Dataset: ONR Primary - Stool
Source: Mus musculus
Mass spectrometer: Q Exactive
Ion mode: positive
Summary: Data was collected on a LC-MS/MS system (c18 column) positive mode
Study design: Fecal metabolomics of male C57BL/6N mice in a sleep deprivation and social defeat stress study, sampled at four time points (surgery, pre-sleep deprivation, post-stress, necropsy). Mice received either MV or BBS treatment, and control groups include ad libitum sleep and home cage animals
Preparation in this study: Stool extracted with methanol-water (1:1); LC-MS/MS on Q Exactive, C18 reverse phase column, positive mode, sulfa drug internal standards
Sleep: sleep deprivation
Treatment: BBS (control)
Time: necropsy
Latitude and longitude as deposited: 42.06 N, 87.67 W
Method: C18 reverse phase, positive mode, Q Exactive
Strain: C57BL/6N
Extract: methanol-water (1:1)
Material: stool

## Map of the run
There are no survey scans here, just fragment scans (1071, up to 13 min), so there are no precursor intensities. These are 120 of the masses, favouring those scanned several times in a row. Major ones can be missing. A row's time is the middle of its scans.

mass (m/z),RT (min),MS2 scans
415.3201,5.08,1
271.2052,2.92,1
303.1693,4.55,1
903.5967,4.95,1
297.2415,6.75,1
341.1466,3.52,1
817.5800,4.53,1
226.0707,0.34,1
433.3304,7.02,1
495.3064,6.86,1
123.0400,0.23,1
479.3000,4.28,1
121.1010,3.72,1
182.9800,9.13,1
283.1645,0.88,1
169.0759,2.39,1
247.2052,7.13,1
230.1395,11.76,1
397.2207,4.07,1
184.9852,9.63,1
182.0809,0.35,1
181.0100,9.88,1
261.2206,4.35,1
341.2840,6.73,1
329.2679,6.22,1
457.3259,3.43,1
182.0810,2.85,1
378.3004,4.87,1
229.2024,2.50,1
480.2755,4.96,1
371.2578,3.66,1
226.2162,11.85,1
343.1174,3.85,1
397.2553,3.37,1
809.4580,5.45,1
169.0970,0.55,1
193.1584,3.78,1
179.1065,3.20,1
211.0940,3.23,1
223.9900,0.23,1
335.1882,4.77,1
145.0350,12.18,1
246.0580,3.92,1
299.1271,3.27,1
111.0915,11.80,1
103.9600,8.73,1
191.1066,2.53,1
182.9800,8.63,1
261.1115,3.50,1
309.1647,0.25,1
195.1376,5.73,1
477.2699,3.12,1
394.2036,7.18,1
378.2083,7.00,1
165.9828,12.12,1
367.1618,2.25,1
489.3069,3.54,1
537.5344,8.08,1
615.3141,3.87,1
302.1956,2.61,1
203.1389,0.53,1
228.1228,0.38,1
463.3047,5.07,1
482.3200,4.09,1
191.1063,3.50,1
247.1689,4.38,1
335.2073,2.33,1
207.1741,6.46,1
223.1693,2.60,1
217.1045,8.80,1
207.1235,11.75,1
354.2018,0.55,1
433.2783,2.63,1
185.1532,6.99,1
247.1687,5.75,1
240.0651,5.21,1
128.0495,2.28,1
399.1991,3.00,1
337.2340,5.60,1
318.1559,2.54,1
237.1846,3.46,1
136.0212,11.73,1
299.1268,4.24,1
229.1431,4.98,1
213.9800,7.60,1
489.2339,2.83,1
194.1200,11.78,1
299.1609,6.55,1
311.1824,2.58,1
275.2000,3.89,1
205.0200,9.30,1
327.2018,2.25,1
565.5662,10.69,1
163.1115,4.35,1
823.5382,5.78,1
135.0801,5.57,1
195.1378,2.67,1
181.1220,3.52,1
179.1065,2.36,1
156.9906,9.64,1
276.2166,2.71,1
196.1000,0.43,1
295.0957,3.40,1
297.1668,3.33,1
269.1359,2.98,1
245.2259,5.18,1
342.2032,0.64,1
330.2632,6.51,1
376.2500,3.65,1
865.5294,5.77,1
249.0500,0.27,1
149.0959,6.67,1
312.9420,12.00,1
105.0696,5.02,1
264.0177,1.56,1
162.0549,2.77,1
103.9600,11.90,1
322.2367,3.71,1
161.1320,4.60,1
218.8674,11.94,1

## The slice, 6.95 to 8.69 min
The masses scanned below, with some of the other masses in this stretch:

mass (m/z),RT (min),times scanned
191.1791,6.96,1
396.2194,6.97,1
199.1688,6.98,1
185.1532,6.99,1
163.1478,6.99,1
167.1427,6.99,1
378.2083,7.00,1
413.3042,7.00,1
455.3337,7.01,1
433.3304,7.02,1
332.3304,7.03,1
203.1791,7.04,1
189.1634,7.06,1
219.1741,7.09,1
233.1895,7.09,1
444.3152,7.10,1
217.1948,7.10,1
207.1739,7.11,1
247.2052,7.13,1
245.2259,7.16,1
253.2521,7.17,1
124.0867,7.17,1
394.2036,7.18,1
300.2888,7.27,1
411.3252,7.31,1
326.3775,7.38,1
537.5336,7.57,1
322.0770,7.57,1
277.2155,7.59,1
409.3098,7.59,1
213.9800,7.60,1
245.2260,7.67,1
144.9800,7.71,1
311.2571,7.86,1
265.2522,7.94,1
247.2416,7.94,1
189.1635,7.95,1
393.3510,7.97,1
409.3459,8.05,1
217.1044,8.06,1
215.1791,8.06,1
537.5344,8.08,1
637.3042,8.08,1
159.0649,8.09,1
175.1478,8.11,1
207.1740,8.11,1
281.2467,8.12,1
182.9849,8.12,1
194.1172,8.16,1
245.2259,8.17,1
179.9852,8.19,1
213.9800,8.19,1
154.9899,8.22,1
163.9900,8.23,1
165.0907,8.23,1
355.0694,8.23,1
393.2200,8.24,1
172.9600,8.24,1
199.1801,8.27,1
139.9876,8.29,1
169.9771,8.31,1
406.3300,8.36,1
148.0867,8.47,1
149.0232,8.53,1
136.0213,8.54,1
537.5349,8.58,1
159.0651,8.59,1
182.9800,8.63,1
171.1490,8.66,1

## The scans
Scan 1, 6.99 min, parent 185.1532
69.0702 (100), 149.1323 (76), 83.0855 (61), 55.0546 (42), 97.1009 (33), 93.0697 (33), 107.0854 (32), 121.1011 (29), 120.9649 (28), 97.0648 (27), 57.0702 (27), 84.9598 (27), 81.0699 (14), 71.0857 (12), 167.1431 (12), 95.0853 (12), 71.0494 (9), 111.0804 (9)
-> The ion is C11H21O2+.
Assigned peaks: 167.1431 = C11H19O+ (H2O lost); 149.1323 = C11H17+ (2 H2O lost); 121.1011 = C9H13+; 111.0804 = C7H11O+ (C4H10O lost); 107.0854 = C8H11+; 97.1009 = C7H13+ (C4H8O2 lost); 97.0648 = C6H9O+ (C5H12O lost); 95.0853 = C7H11+ (C4H10O2 lost); 93.0697 = C7H9+; 83.0855 = C6H11+; 81.0699 = C6H9+; 71.0857 = C5H11+; 71.0494 = C4H7O+; 69.0702 = C5H9+; 57.0702 = C4H9+; 55.0546 = C4H7+

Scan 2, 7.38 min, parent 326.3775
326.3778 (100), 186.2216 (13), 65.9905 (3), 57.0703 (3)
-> Didecyl-dimethylammonium, CCCCCCCCCC[N+](C)(C)CCCCCCCCCC or a close isomer (C22H48N, [M]+). Likely class: Organonitrogen compounds.
Assigned peaks: 326.3778 = C22H48N+ (precursor); 186.2216 = C12H28N+; 57.0703 = C4H9+

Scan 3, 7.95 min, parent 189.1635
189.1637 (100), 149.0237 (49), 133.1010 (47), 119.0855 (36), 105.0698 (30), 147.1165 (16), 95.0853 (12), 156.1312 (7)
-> The ion is C14H21+.
Assigned peaks: 189.1637 = C14H21+ (precursor); 147.1165 = C11H15+ (C3H6 lost); 133.1010 = C10H13+ (C4H8 lost); 119.0855 = C9H11+ (C5H10 lost); 105.0698 = C8H9+ (C6H12 lost); 95.0853 = C7H11+ (C7H10 lost)
Ranked candidates for C14H22O [M+H-H2O]+: 9% C=C(C)C1CCC2(C)CCC(O)C=C2C1; 3% CC1=CC2(C=CC(C)O2)C(C(C)C)CC1; 3% 7,7-dimethyl-6-methylidenetricyclo[6.2.1.01,5]undecan-3-ol, C=C1C2CC(O)CC23CCC(C3)C1(C)C; 85% something else

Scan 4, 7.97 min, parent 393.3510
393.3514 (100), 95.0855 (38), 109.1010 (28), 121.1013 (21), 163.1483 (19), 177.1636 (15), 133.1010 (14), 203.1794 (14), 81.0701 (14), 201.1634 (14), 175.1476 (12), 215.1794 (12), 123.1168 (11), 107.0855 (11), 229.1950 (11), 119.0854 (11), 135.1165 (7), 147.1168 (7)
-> The ion is C29H45+.
Assigned peaks: 393.3514 = C29H45+ (precursor); 229.1950 = C17H25+; 215.1794 = C16H23+; 203.1794 = C15H23+; 201.1634 = C15H21+; 177.1636 = C13H21+; 175.1476 = C13H19+; 163.1483 = C12H19+; 147.1168 = C11H15+; 135.1165 = C10H15+; 133.1010 = C10H13+; 123.1168 = C9H15+; 121.1013 = C9H13+; 119.0854 = C9H11+; 109.1010 = C8H13+; 107.0855 = C8H11+; 95.0855 = C7H11+; 81.0701 = C6H9+

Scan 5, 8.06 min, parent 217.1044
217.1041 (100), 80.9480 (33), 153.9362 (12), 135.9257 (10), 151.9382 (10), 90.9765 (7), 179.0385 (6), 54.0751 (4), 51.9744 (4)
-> Reads as inorganic or metal-containing ion.

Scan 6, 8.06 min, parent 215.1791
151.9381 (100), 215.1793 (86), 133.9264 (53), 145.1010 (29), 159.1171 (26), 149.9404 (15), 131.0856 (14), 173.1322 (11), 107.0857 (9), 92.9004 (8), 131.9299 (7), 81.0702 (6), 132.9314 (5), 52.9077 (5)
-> The ion is C16H23+. This scan alone may not settle the call. Some main peaks are unassigned, so the spectrum may be mixed.

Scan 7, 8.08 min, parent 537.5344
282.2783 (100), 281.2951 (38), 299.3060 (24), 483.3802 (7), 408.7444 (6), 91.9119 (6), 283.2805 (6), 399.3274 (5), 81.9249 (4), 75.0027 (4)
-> Tentatively N-[2-(hexadecanoylamino)ethyl]hexadecanamide, CCCCCCCCCCCCCCCC(=O)NCCNC(=O)CCCCCCCCCCCCCCC or a related isomer (C34H68N2O2, [M+H]+). Likely class: Fatty Acyls.
Assigned peaks: 299.3060 = C18H39N2O+; 282.2783 = C18H36NO+; 281.2951 = C18H37N2+

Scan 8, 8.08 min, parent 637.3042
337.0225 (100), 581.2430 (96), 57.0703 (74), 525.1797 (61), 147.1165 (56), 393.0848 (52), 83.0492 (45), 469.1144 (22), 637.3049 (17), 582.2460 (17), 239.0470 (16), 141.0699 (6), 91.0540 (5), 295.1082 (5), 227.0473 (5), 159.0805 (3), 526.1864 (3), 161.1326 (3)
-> Ion formula probably C33H51O8P2+.
Assigned peaks: 637.3049 = C33H51O8P2+ (precursor); 581.2430 = C29H43O8P2+ (C4H8 lost); 525.1797 = C25H35O8P2+; 393.0848 = C15H23O8P2+; 337.0225 = C11H15O8P2+; 295.1082 = C15H20O4P+; 239.0470 = C11H12O4P+; 227.0473 = C10H12O4P+; 147.1165 = C11H15+; 141.0699 = C11H9+; 91.0540 = C7H7+; 83.0492 = C5H7O+; 57.0703 = C4H9+
Ranked candidates for C33H50O8P2 [M+H]+: 49% CC(C)(C)c1ccc(OP2(=O)OCC3(CO2)COP(=O)(Oc2ccc(C(C)(C)C)cc2C(C)(C)C)OC3)c(C(C)(C)C)c1; 51% something else

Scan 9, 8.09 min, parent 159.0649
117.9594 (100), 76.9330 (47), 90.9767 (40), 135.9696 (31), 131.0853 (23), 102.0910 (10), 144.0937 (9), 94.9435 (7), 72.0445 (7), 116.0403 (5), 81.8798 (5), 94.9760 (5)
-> Reads as inorganic or metal-containing ion. This scan alone may not settle the call.

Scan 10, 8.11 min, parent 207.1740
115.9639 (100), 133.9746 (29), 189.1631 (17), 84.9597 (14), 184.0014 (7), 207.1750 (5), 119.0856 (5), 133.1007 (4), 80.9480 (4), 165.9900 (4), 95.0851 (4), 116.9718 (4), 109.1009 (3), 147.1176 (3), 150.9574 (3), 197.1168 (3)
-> The ion is C14H23O+. This scan alone may not settle the call. Some main peaks are unassigned, so the spectrum may be mixed.

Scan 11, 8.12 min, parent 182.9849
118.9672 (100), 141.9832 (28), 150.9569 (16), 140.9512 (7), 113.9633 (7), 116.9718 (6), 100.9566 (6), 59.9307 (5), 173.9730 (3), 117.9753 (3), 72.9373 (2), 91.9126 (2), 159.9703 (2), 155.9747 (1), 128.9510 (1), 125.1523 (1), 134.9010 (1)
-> Reads as inorganic or metal-containing ion.

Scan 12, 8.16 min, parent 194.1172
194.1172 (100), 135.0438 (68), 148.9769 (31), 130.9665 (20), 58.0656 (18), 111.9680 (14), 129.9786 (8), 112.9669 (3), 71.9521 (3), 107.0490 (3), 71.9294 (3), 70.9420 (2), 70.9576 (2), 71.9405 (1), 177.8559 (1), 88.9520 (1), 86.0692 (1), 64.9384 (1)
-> [M]+ of C11H16NO2; best candidate, uncertain: (4-carboxyphenyl)methyl-trimethylazanium, C[N+](C)(C)Cc1ccc(C(=O)O)cc1.
Assigned peaks: 194.1172 = C11H16NO2+ (precursor); 135.0438 = C8H7O2+ (C3H9N lost); 107.0490 = C7H7O+ (C4H9NO lost); 58.0656 = C3H8N+
Ranked candidates for C11H16NO2 [M]+: 53% (4-carboxyphenyl)methyl-trimethylazanium, C[N+](C)(C)Cc1ccc(C(=O)O)cc1; 47% something else

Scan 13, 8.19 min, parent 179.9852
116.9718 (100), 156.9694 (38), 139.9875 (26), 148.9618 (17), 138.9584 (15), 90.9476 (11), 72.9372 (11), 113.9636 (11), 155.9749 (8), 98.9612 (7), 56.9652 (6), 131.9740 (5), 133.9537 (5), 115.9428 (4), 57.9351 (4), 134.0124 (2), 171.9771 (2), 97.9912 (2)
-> Probably not a sample metabolite as such: iron adduct ion, FeC5H6N3O+.

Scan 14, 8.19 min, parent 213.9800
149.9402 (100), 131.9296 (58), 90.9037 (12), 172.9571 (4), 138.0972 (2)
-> Reads as inorganic or metal-containing ion.

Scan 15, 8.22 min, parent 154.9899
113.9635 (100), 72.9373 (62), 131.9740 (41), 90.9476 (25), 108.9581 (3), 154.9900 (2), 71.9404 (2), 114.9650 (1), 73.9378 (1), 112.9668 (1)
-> Reads as inorganic or metal-containing ion.

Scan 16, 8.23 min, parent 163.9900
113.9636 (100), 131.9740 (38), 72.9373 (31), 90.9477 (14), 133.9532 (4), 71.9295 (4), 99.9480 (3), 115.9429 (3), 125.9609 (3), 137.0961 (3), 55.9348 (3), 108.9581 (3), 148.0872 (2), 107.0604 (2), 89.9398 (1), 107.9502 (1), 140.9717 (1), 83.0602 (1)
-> Reads as inorganic or metal-containing ion.

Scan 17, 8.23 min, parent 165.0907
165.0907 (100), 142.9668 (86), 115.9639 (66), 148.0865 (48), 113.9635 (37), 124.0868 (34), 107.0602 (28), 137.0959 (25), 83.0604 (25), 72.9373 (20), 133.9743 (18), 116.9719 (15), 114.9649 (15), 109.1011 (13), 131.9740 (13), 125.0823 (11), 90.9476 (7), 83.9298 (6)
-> The ion is C10H13O2+. Some main peaks are unassigned, so the spectrum may be mixed.

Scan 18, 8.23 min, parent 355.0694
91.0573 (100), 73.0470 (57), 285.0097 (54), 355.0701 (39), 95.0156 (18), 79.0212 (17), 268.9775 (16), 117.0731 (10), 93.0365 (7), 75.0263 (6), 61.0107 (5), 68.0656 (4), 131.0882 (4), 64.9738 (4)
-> Reads as siloxane background ion.

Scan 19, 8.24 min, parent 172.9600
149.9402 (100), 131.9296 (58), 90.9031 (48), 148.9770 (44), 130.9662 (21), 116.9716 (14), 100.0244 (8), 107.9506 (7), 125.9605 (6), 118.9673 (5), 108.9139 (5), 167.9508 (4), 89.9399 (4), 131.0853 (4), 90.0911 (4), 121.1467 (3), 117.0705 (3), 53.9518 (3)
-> Reads as inorganic or metal-containing ion.

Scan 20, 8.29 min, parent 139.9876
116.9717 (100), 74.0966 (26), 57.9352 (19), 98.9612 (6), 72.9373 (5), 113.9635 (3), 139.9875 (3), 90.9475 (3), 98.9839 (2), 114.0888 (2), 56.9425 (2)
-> Reads as inorganic or metal-containing ion.

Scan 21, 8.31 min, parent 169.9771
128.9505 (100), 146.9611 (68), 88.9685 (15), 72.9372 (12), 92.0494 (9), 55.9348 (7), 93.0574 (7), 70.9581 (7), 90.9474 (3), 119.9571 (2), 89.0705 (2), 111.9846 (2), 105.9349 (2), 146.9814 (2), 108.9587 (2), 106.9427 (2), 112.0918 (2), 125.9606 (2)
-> Reads as inorganic or metal-containing ion.

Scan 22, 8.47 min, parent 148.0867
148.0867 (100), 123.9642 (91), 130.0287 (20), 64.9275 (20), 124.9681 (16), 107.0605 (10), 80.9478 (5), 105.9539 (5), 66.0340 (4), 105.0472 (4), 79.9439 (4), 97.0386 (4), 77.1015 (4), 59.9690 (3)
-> Ion formula probably C8H10N3+. Some main peaks are unassigned, so the spectrum may be mixed.

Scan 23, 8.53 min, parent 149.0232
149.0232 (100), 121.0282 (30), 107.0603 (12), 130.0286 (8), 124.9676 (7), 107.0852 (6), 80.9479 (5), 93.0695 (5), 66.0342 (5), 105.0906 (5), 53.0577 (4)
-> Ion formula probably C8H5O3+.

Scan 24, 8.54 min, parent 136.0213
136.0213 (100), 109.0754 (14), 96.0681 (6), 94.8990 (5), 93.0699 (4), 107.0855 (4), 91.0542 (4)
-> Reads as inorganic or metal-containing ion. This scan alone may not settle the call.

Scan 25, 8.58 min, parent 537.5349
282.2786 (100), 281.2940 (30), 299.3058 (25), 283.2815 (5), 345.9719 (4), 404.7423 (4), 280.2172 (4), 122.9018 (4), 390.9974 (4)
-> [M+H]+ of C34H68N2O2; probably N-[2-(hexadecanoylamino)ethyl]hexadecanamide, CCCCCCCCCCCCCCCC(=O)NCCNC(=O)CCCCCCCCCCCCCCC or a near isomer. Likely class: Fatty Acyls.
Assigned peaks: 299.3058 = C18H39N2O+; 282.2786 = C18H36NO+; 281.2940 = C18H37N2+

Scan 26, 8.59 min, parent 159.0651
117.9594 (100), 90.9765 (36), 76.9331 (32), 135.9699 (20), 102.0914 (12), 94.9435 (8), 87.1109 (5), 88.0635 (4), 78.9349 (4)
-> Reads as inorganic or metal-containing ion.

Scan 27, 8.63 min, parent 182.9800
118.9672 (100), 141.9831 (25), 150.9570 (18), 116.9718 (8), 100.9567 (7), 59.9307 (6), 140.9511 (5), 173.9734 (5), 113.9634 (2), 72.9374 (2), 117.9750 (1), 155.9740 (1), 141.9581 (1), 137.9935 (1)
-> Reads as inorganic or metal-containing ion.

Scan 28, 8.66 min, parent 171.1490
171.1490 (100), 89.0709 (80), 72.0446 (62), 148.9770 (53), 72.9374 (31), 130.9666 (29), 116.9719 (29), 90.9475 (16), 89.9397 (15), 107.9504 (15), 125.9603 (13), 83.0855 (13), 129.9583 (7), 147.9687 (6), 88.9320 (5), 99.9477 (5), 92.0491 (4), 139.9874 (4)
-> Ion formula probably C9H19N2O+. This spectrum alone may not be enough to confirm it.

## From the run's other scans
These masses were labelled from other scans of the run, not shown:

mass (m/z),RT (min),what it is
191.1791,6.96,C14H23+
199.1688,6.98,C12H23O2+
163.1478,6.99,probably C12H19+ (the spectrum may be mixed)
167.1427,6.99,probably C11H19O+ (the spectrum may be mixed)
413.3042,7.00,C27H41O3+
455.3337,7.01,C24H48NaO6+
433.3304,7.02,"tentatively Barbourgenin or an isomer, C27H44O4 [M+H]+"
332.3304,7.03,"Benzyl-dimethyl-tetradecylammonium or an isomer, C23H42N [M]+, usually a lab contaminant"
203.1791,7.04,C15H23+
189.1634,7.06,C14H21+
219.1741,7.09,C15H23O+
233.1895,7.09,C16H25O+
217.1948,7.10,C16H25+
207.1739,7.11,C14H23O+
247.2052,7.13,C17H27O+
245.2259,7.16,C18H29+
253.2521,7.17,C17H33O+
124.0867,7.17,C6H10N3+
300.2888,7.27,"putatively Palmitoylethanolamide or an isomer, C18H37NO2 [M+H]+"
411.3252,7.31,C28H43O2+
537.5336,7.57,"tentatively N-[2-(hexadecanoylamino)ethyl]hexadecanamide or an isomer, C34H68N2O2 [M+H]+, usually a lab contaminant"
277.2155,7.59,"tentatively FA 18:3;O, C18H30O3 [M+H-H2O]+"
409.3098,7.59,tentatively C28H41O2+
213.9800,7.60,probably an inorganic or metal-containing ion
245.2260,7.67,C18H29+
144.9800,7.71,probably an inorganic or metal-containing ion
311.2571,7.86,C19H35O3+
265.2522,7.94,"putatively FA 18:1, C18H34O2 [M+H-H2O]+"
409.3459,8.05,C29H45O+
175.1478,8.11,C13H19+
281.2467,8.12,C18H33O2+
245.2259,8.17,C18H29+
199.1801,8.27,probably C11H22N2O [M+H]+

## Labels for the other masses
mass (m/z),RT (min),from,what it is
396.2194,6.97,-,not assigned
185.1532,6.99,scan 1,C11H21O2+
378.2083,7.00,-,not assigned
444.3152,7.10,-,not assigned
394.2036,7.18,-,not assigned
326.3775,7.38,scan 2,"Didecyl-dimethylammonium or an isomer, C22H48N [M]+, usually a lab contaminant"
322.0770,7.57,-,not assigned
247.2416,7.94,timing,probably [M+H-2H2O]+ of the molecule that gives 265.2522 (putatively FA 18:1)
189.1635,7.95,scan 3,C14H21+
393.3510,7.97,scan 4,C29H45+
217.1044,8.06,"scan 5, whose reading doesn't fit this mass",not assigned
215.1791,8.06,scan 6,probably C16H23+ (the spectrum may be mixed)
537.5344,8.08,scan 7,"tentatively N-[2-(hexadecanoylamino)ethyl]hexadecanamide or an isomer, C34H68N2O2 [M+H]+, usually a lab contaminant"
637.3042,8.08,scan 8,tentatively C33H51O8P2+
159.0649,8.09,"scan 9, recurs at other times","probably an inorganic or metal-containing ion (perhaps background, or a peak's tail)"
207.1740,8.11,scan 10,probably C14H23O+ (the spectrum may be mixed)
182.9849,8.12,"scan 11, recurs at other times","probably an inorganic or metal-containing ion (perhaps background, or a peak's tail)"
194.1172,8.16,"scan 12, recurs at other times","tentatively (4-carboxyphenyl)methyl-trimethylazanium, C11H16NO2 [M]+, usually a lab contaminant (perhaps background, or a peak's tail)"
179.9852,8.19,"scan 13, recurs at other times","probably an iron adduct ion (perhaps background, or a peak's tail)"
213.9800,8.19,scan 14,probably an inorganic or metal-containing ion
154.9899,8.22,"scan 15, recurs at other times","probably an inorganic or metal-containing ion (perhaps background, or a peak's tail)"
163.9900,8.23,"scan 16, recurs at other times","probably an inorganic or metal-containing ion (perhaps background, or a peak's tail)"
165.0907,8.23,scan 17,probably C10H13O2+ (the spectrum may be mixed)
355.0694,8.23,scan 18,probably a siloxane background ion
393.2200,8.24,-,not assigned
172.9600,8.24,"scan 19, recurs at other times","probably an inorganic or metal-containing ion (perhaps background, or a peak's tail)"
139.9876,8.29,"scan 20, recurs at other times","probably an inorganic or metal-containing ion (perhaps background, or a peak's tail)"
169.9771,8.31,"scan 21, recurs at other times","probably an inorganic or metal-containing ion (perhaps background, or a peak's tail)"
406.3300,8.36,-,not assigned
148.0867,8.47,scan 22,tentatively C8H10N3+ (the spectrum may be mixed)
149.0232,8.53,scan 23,tentatively C8H5O3+
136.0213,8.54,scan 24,probably an inorganic or metal-containing ion
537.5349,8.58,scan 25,"likely N-[2-(hexadecanoylamino)ethyl]hexadecanamide or an isomer, C34H68N2O2 [M+H]+, usually a lab contaminant"
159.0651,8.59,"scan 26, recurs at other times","probably an inorganic or metal-containing ion (perhaps background, or a peak's tail)"
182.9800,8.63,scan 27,probably an inorganic or metal-containing ion
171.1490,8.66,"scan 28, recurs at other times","tentatively C9H19N2O+ (perhaps background, or a peak's tail)"

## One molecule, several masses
- At 7.94 min, 2 masses probably come from one molecule, putatively FA 18:1 (C18H34O2): 265.2522 [M+H-H2O]+ and 247.2416 [M+H-2H2O]+.